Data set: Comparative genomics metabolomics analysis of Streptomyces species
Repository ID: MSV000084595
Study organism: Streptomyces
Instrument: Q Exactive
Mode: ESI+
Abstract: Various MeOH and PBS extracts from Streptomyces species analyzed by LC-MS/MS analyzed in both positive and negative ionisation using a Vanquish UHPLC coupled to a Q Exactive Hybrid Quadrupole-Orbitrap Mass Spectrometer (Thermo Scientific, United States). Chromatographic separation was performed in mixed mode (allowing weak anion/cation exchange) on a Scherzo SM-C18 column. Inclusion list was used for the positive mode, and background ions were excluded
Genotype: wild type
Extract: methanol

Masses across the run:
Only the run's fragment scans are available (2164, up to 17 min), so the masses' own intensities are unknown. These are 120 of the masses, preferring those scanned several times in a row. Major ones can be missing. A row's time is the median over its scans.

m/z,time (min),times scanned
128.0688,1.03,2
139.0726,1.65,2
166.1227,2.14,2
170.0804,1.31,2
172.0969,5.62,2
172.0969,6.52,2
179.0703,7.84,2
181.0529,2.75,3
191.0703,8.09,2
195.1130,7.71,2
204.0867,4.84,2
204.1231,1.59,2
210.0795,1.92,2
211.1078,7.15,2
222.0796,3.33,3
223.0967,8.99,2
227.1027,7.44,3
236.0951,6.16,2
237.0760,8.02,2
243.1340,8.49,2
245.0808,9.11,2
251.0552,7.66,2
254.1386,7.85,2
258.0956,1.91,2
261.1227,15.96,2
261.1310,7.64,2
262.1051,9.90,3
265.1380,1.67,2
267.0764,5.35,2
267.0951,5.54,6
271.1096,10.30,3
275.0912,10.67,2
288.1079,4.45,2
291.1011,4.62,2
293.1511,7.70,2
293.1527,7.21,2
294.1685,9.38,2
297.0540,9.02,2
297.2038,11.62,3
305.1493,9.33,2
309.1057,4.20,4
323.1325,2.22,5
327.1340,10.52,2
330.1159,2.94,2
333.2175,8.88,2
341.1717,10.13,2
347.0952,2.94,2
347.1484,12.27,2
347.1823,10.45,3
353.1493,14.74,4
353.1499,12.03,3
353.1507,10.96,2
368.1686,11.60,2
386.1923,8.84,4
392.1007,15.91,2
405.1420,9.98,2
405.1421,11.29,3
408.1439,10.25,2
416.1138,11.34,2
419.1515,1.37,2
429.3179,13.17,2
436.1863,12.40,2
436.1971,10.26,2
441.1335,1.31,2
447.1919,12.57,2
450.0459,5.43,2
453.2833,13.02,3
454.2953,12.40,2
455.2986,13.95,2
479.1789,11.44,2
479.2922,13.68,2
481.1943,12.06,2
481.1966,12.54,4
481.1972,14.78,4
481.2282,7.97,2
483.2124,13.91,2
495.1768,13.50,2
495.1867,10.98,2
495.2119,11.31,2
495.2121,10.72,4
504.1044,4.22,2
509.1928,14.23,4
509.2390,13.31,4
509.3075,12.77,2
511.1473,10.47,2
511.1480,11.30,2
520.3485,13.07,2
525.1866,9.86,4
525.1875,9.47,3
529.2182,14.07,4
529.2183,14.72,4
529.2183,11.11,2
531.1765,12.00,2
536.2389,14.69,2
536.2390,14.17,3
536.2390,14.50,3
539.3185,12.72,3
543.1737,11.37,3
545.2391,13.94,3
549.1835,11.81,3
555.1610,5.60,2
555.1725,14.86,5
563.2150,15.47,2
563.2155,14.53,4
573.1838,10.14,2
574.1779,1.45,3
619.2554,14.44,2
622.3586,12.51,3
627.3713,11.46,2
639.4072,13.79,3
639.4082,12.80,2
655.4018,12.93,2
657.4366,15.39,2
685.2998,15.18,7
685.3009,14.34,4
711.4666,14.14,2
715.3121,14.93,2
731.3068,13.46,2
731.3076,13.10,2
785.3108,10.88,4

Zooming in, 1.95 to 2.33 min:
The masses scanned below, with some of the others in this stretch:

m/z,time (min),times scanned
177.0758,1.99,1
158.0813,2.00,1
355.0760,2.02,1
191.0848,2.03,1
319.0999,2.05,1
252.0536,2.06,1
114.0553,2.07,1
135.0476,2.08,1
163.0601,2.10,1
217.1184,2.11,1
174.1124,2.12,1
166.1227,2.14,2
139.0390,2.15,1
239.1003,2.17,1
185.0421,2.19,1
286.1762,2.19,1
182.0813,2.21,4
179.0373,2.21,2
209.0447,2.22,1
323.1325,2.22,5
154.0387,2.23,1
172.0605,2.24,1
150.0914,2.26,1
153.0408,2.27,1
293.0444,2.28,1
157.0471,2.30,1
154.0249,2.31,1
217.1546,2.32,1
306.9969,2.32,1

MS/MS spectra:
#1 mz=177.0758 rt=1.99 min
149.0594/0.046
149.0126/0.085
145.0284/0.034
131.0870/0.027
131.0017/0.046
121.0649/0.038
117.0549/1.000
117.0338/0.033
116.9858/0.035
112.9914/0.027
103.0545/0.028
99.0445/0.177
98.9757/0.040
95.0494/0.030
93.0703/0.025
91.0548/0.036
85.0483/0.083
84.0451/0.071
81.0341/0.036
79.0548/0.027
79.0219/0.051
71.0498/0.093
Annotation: C7H13O5+; most likely C7H12O5 as [M+H]+. No structure assigned. Confidence 1.00.
Peak formulas, by exact mass: 71.0498 C4H7O+; 99.0445 C5H7O2+ (C2H6O3 lost); 117.0549 C5H9O3+ (C2H4O2 lost)
Candidates for C7H12O5 [M+H]+, with the chance of each: 0.07 Glyceryl diacetate, CC(=O)OCC(CO)OC(C)=O; 0.03 methyl 4-acetyloxy-3-hydroxybutanoate, COC(=O)CC(O)COC(C)=O; 0.90 other

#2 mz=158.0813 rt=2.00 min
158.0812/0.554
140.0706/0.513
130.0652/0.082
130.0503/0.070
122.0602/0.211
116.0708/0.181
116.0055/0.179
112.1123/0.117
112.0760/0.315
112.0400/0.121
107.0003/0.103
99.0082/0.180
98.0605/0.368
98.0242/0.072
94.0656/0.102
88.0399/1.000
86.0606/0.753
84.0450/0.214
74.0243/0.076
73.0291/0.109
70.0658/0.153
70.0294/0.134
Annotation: Composition C7H12NO3+; not identified further. Confidence 1.00.
Peak formulas, by exact mass: 70.0294 C3H4NO+ (C4H8O2 lost); 70.0658 C4H8N+ (C3H4O3 lost); 73.0291 C3H5O2+ (C4H7NO lost); 74.0243 C2H4NO2+ (C5H8O lost); 84.0450 C4H6NO+ (C3H6O2 lost); 86.0606 C4H8NO+ (C3H4O2 lost); 88.0399 C3H6NO2+ (C4H6O lost); 94.0656 C6H8N+ (CH2O2 + H2O lost); 98.0242 C4H4NO2+ (C3H8O lost); 98.0605 C5H8NO+ (C2H4O2 lost); 99.0082 C4H3O3+ (C3H9N lost); 112.0400 C5H6NO2+ (C2H6O lost); 112.0760 C6H10NO+ (CH2O2 lost); 116.0708 C5H10NO2+ (C2H2O lost); 122.0602 C7H8NO+ (2 H2O lost); 130.0503 C5H8NO3+ (C2H4 lost); 140.0706 C7H10NO2+ (H2O lost); 158.0812 precursor

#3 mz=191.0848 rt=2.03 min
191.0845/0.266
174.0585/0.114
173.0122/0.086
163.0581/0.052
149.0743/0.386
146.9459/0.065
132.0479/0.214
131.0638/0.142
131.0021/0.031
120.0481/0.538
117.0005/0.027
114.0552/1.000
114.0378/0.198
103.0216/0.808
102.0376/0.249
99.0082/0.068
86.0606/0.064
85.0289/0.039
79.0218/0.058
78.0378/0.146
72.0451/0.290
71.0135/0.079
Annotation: C7H15N2O2S+; most likely C7H14N2O2S as [M+H]+. No structure assigned. Confidence 0.88. Class: Carboxylic acids and derivatives.
Peak formulas, by exact mass: 71.0135 C3H3O2+; 72.0451 C3H6NO+; 78.0378 C2H8NS+; 79.0218 C2H7OS+; 86.0606 C4H8NO+; 102.0376 C4H8NS+ (C3H7NO2 lost); 103.0216 C4H7OS+ (C3H8N2O lost); 114.0378 C5H8NS+ (C2H7NO2 lost); 114.0552 C5H8NO2+ (C2H7NS lost); 120.0481 C4H10NOS+ (C3H5NO lost); 131.0638 C5H11N2S+ (C2H4O2 lost); 132.0479 C5H10NOS+ (C2H5NO lost); 149.0743 C5H13N2OS+ (C2H2O lost); 174.0585 C7H12NO2S+ (NH3 lost); 191.0845 precursor
Candidates for C7H14N2O2S [M+H]+, with the chance of each: 0.38 S-[2-(3-aminopropanoylamino)ethyl] ethanethioate, CC(=O)SCCNC(=O)CCN; 0.04 CC(=O)NCCC(=O)SCCN (in silico); 0.58 other

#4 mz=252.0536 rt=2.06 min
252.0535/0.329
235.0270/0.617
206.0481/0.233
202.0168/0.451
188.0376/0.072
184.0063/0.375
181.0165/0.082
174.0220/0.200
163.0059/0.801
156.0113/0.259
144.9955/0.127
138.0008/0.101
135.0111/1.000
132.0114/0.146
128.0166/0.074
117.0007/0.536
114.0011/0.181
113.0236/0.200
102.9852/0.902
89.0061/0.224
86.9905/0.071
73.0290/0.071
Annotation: C8H14NO6S+; most likely C8H13NO6S as [M+H]+. No structure assigned. Confidence 0.97. Class: Carboxylic acids and derivatives.
Peak formulas, by exact mass: 73.0290 C3H5O2+; 86.9905 C3H3OS+; 89.0061 C3H5OS+; 102.9852 C3H3O2S+; 113.0236 C5H5O3+; 114.0011 C4H4NOS+; 117.0007 C4H5O2S+; 128.0166 C5H6NOS+; 132.0114 C4H6NO2S+; 135.0111 C4H7O3S+; 138.0008 C6H4NOS+; 144.9955 C5H5O3S+; 156.0113 C6H6NO2S+; 163.0059 C5H7O4S+ (C3H7NO2 lost); 174.0220 C6H8NO3S+ (C2H6O3 lost); 181.0165 C5H9O5S+ (C3H5NO lost); 184.0063 C7H6NO3S+; 188.0376 C7H10NO3S+ (CH2O2 + H2O lost); 202.0168 C7H8NO4S+; 206.0481 C7H12NO4S+ (CH2O2 lost); 235.0270 C8H11O6S+ (NH3 lost); 252.0535 precursor
Candidates for C8H13NO6S [M+H]+, with the chance of each: 0.11 COC(=O)CC(SCC(N)C(=O)O)C(=O)O; 0.09 COC(=O)C(CC(=O)O)SCC(N)C(=O)O; 0.80 other

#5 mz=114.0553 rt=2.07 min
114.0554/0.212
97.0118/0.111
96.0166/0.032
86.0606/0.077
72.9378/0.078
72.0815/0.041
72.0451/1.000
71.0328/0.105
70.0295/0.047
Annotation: C5H8NO2+; most likely C5H7NO2 as [M+H]+. No structure assigned. Confidence 0.75.
Peak formulas, by exact mass: 70.0295 C3H4NO+ (C2H4O lost); 72.0451 C3H6NO+ (C2H2O lost); 86.0606 C4H8NO+ (CO lost); 114.0554 precursor

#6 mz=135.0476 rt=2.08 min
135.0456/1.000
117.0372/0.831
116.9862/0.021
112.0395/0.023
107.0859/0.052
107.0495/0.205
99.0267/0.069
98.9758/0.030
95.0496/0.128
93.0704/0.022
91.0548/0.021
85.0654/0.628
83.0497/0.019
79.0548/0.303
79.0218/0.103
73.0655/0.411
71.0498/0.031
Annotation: Precursor loses H2O to 117.0372. Formula candidates: C5H11O2S+, score 0.80. The first would be C5H10O2S as [M+H]+. Under C5H11O2S+: peaks explained: 117.0372 C5H9OS+, 99.0267 C5H7S+, 85.0654 C5H9O+, 79.0218 C2H7OS+, 73.0655 C4H9O+.

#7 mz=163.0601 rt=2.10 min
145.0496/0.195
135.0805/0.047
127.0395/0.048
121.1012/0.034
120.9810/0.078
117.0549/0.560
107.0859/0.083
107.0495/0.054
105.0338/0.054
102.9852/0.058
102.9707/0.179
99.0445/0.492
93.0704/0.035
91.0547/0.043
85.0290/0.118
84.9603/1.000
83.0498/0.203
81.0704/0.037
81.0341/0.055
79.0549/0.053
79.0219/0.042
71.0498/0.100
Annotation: Composition C6H11O5+; not identified further. Confidence 1.00.
Peak formulas, by exact mass: 71.0498 C4H7O+ (C2H4O4 lost); 81.0341 C5H5O+; 83.0498 C5H7O+ (CH4O4 lost); 85.0290 C4H5O2+ (C2H6O3 lost); 99.0445 C5H7O2+ (CH2O2 + H2O lost); 117.0549 C5H9O3+ (CH2O2 lost); 127.0395 C6H7O3+ (2 H2O lost); 145.0496 C6H9O4+ (H2O lost)

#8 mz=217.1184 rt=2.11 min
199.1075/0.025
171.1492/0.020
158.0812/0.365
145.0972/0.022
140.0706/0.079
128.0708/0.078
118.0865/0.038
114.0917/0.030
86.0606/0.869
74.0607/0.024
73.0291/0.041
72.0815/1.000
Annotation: C9H17N2O4+; most likely C9H16N2O4 as [M+H]+. No structure assigned. Confidence 0.87. Class: Carboxylic acids and derivatives.
Peak formulas, by exact mass: 72.0815 C4H10N+; 73.0291 C3H5O2+; 86.0606 C4H8NO+; 128.0708 C6H10NO2+ (C3H7NO2 lost); 140.0706 C7H10NO2+ (C2H7NO2 lost); 158.0812 C7H12NO3+ (C2H5NO lost)
Candidates for C9H16N2O4 [M+H]+, with the chance of each: 0.16 CC(=O)NCCCC(=O)NC(C)C(=O)O (in silico); 0.84 other

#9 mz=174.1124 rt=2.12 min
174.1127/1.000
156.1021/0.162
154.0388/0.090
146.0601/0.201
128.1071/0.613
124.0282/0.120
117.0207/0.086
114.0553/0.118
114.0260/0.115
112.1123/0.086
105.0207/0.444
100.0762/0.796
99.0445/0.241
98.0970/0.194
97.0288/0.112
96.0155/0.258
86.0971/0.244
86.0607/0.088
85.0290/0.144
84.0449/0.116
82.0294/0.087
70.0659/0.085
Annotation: C8H16NO3+; most likely C8H15NO3 as [M+H]+. No structure assigned. Confidence 0.89.
Peak formulas, by exact mass: 70.0659 C4H8N+; 82.0294 C4H4NO+; 84.0449 C4H6NO+ (C4H10O2 lost); 85.0290 C4H5O2+ (C4H11NO lost); 86.0607 C4H8NO+ (C4H8O2 lost); 86.0971 C5H12N+ (C3H4O3 lost); 97.0288 C5H5O2+; 98.0970 C6H12N+ (C2H4O3 lost); 99.0445 C5H7O2+ (C3H9NO lost); 100.0762 C5H10NO+ (C3H6O2 lost); 112.1123 C7H14N+ (CH2O3 lost); 114.0553 C5H8NO2+ (C3H8O lost); 128.1071 C7H14NO+ (CH2O2 lost); 156.1021 C8H14NO2+ (H2O lost); 174.1127 precursor

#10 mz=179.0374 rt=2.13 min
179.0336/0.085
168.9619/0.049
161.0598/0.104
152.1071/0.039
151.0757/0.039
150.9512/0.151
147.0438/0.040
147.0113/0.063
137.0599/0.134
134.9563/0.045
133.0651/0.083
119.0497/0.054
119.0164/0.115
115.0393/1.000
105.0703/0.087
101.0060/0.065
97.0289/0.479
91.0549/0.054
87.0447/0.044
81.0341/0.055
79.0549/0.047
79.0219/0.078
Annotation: C6H11O4S+; most likely C6H10O4S as [M+H]+. No structure assigned. Confidence 0.83.
Peak formulas, by exact mass: 79.0219 C2H7OS+; 79.0549 C6H7+; 81.0341 C5H5O+; 87.0447 C4H7O2+ (C2H4O2S lost); 97.0289 C5H5O2+; 101.0060 C4H5OS+ (C2H6O3 lost); 115.0393 C5H7O3+ (CH4OS lost); 119.0164 C4H7O2S+ (C2H4O2 lost); 147.0113 C5H7O3S+ (CH4O lost)

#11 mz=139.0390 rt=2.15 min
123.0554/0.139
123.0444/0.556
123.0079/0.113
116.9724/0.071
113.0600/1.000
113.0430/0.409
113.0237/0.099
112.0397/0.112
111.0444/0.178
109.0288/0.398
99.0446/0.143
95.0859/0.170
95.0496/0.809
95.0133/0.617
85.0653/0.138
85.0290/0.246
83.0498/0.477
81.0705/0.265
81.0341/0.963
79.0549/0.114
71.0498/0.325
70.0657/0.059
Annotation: Composition C7H7O3+; not identified further. Confidence 1.00.
Peak formulas, by exact mass: 81.0341 C5H5O+ (C2H2O2 lost); 83.0498 C5H7O+ (C2O2 lost); 85.0290 C4H5O2+ (C3H2O lost); 95.0133 C5H3O2+ (C2H4O lost); 95.0496 C6H7O+ (CO2 lost); 109.0288 C6H5O2+ (CH2O lost); 111.0444 C6H7O2+ (CO lost); 113.0237 C5H5O3+ (C2H2 lost)

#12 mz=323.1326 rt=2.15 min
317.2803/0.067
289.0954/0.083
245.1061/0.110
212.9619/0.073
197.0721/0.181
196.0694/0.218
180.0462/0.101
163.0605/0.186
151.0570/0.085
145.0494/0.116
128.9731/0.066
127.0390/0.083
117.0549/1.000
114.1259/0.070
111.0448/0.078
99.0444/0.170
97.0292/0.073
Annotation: Small ions: 163.0605 C6H11O5+, 127.0390 C6H7O3+, 117.0549 C5H9O3+, 111.0448 C6H7O2+, 99.0444 C5H7O2+. Commonly read as 163.0605 (hexose oxonium), though other structures fit.

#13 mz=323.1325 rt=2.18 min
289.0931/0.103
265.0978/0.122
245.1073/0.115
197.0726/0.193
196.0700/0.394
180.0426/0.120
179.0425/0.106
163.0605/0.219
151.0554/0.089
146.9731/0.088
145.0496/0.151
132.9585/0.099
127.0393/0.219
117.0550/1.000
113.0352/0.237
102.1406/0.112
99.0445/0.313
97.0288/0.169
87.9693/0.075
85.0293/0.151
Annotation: Small ions: 163.0605 C6H11O5+, 145.0496 C6H9O4+, 127.0393 C6H7O3+, 117.0550 C5H9O3+, 113.0352 C4H5N2O2+, 99.0445 C5H7O2+, 97.0288 C5H5O2+. Commonly read as 163.0605 (hexose oxonium), though other structures fit.

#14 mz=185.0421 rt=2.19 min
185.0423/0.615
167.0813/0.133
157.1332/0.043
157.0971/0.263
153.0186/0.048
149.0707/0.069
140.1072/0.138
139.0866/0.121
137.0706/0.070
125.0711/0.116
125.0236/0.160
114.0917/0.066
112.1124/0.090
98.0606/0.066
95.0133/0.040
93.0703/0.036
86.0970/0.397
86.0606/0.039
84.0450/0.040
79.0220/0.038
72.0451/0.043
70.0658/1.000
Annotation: No annotation.

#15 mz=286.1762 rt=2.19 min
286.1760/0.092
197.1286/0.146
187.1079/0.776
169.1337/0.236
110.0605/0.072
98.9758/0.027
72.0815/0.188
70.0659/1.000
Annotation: C13H24N3O4+; most likely C13H23N3O4 as [M+H]+. No structure assigned. Confidence 1.00.
Peak formulas, by exact mass: 70.0659 C4H8N+; 72.0815 C4H10N+; 110.0605 C6H8NO+; 169.1337 C9H17N2O+; 187.1079 C8H15N2O3+ (C5H9NO lost); 197.1286 C10H17N2O2+ (C3H7NO2 lost); 286.1760 precursor
Candidates for C13H23N3O4 [M+H]+, with the chance of each: 0.46 Val-Pro-Ala, CC(NC(=O)C1CCCN1C(=O)C(N)C(C)C)C(=O)O; 0.54 other

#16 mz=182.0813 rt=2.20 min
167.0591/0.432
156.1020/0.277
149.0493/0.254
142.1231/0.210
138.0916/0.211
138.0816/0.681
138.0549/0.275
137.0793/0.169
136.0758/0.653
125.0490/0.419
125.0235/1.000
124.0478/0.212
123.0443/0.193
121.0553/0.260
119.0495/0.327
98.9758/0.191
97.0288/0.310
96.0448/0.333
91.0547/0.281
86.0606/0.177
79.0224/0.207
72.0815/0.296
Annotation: C9H12NO3+; most likely C9H11NO3 as [M+H]+. No structure assigned. Confidence 0.78.
Peak formulas, by exact mass: 86.0606 C4H8NO+ (C5H4O2 lost); 91.0547 C7H7+ (C2H5NO3 lost); 96.0448 C5H6NO+ (C4H6O2 lost); 97.0288 C5H5O2+ (C4H7NO lost); 119.0495 C8H7O+ (CH5NO2 lost); 123.0443 C7H7O2+ (C2H5NO lost); 125.0235 C6H5O3+ (C3H7N lost); 136.0758 C8H10NO+ (CH2O2 lost); 138.0549 C7H8NO2+ (C2H4O lost); 138.0916 C8H12NO+ (CO2 lost); 167.0591 C8H9NO3+•

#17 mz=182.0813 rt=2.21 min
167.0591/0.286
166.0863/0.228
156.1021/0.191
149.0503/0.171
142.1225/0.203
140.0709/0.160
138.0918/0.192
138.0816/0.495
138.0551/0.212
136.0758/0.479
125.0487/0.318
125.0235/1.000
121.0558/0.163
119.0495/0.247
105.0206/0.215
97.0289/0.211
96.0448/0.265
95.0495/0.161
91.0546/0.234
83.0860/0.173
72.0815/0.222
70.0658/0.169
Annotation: C9H12NO3+; most likely C9H11NO3 as [M+H]+. No structure assigned. Confidence 0.78.
Peak formulas, by exact mass: 70.0658 C4H8N+; 83.0860 C6H11+ (C3HNO3 lost); 91.0546 C7H7+ (C2H5NO3 lost); 95.0495 C6H7O+ (C3H5NO2 lost); 96.0448 C5H6NO+ (C4H6O2 lost); 97.0289 C5H5O2+ (C4H7NO lost); 119.0495 C8H7O+ (CH5NO2 lost); 125.0235 C6H5O3+ (C3H7N lost); 136.0758 C8H10NO+ (CH2O2 lost); 138.0551 C7H8NO2+ (C2H4O lost); 138.0918 C8H12NO+ (CO2 lost); 140.0709 C7H10NO2+ (C2H2O lost)

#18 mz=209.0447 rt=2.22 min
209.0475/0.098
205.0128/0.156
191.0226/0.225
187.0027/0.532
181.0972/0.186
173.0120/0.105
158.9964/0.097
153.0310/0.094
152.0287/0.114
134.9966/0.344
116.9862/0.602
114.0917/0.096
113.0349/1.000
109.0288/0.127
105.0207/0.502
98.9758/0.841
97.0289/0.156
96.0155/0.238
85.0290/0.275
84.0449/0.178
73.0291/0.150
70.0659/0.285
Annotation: Small ions: 113.0349 C4H5N2O2+, 109.0288 C6H5O2+, 97.0289 C5H5O2+, 85.0290 C4H5O2+.

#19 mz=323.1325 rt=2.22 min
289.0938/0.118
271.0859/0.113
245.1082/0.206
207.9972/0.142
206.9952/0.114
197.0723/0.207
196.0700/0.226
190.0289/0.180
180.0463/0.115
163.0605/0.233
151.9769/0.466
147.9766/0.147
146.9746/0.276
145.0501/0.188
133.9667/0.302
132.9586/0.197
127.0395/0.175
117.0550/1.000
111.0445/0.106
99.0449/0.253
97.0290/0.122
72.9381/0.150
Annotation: Small ions: 163.0605 C6H11O5+, 145.0501 C6H9O4+, 127.0395 C6H7O3+, 117.0550 C5H9O3+, 111.0445 C6H7O2+, 97.0290 C5H5O2+. Commonly read as 163.0605 (hexose oxonium), though other structures fit.

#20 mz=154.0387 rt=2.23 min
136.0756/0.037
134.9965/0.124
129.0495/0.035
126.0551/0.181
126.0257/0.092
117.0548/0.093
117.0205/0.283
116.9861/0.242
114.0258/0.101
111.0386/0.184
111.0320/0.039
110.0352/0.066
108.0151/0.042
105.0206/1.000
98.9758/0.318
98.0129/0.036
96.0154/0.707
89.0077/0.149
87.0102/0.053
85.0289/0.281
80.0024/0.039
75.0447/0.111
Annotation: Small ions: 85.0289 C4H5O2+, 75.0447 C3H7O2+.

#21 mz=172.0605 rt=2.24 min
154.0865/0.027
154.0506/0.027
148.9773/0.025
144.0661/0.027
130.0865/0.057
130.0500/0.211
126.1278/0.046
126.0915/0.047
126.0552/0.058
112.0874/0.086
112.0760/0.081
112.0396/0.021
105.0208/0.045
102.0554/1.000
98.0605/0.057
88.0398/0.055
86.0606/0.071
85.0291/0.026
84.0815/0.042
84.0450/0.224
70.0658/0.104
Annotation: Composition C7H10NO4+; not identified further. A better scan would help confirm this. Confidence 0.98.
Peak formulas, by exact mass: 70.0658 C4H8N+; 84.0450 C4H6NO+ (C3H4O3 lost); 84.0815 C5H10N+ (C2O4 lost); 86.0606 C4H8NO+ (C3H2O3 lost); 88.0398 C3H6NO2+ (C4H4O2 lost); 98.0605 C5H8NO+ (C2H2O3 lost); 102.0554 C4H8NO2+ (C3H2O2 lost); 126.0552 C6H8NO2+ (CH2O2 lost); 130.0500 C5H8NO3+ (C2H2O lost)
Candidates, with the chance of each: 0.06 N-acetyl-dl-glutamic acid, CC(=O)NC(CCC(=O)O)C(=O)O as [M+H-H2O]+; 0.05 CC(=O)C(=O)NC(C(=O)O)C(C)O as [M+H-H2O]+ (in silico); 0.05 2-(ethynylamino)pentanedioic acid, C#CNC(CCC(=O)O)C(=O)O as [M+H]+; 0.03 1-oxaldehydoylpyrrolidine-2-carboxylic acid, O=CC(=O)N1CCCC1C(=O)O as [M+H]+; 0.81 other

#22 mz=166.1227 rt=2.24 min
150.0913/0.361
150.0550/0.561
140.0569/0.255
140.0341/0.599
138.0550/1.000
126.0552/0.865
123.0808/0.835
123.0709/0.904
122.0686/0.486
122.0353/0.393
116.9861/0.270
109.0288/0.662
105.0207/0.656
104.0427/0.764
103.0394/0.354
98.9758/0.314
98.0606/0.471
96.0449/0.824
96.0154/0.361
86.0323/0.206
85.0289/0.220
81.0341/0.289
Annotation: Tentative composition C10H16NO+. Some main peaks are unassigned, so the spectrum may be mixed.

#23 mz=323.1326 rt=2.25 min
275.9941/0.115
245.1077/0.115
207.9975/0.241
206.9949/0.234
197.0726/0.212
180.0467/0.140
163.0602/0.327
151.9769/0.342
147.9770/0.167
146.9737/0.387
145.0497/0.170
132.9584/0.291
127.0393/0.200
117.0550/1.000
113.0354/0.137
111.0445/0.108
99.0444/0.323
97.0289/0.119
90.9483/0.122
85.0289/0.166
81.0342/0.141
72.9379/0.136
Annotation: Small ions: 145.0497 C6H9O4+, 127.0393 C6H7O3+, 117.0550 C5H9O3+, 111.0445 C6H7O2+, 99.0444 C5H7O2+, 97.0289 C5H5O2+, 85.0289 C4H5O2+, 81.0342 C5H5O+.

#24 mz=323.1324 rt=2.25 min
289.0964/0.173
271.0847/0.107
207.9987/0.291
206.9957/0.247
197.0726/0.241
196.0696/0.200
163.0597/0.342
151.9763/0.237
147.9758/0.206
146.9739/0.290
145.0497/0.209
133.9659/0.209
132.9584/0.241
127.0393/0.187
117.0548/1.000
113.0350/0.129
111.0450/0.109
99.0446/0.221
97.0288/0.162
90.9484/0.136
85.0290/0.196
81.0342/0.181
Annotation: Small ions: 145.0497 C6H9O4+, 127.0393 C6H7O3+, 117.0548 C5H9O3+, 113.0350 C4H5N2O2+, 99.0446 C5H7O2+, 97.0288 C5H5O2+, 85.0290 C4H5O2+.

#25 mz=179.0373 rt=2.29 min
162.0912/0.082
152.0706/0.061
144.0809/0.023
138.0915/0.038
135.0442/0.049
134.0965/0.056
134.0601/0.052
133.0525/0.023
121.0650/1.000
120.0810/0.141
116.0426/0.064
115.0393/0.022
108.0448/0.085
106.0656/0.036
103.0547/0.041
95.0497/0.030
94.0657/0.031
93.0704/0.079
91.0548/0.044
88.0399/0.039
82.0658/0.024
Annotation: No annotation.

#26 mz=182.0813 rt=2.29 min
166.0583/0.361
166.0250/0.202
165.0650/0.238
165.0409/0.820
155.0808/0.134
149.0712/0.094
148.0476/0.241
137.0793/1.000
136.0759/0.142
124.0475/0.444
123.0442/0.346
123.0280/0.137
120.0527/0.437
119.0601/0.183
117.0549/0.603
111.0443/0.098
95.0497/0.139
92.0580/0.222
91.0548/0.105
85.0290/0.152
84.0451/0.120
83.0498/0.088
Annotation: Composition C9H12NO3+; not identified further. Some main peaks are unassigned, so the spectrum may be mixed.

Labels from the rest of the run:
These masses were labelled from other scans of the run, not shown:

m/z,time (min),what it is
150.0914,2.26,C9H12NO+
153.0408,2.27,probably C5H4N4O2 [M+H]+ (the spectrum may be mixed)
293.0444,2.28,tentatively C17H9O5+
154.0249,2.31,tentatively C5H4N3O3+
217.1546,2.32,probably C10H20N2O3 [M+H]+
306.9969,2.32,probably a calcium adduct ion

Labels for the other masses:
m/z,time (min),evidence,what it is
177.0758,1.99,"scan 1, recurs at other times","probably C7H12O5 [M+H]+ (perhaps background, or a peak's tail)"
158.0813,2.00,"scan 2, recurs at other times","C7H12NO3+ (perhaps background, or a peak's tail)"
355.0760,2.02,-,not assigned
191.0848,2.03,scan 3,probably C7H14N2O2S [M+H]+
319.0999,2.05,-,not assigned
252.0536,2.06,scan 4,probably C8H13NO6S [M+H]+
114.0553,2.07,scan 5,probably C5H7NO2 [M+H]+
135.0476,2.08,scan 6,not assigned
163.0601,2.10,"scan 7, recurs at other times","C6H11O5+ (perhaps background, or a peak's tail)"
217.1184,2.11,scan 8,probably C9H16N2O4 [M+H]+
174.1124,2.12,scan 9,probably C8H15NO3 [M+H]+
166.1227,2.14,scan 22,tentatively C10H16NO+ (the spectrum may be mixed)
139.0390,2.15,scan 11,C7H7O3+
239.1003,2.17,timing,probably [M+Na]+ of the molecule that gives 217.1184 (C9H16N2O4)
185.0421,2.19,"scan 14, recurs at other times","not assigned (perhaps background, or a peak's tail)"
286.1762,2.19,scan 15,probably C13H23N3O4 [M+H]+
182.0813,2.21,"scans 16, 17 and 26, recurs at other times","probably C9H11NO3 [M+H]+ (perhaps background, or a peak's tail)"
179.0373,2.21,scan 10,probably C6H10O4S [M+H]+
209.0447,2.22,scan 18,not assigned
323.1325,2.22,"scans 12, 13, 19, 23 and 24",not assigned
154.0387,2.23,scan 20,not assigned
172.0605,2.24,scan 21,probably C7H10NO4+
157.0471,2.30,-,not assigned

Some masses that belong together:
- At 2.11 min, 2 masses probably come from one molecule, C9H16N2O4: 217.1184 [M+H]+ and 239.1003 [M+Na]+.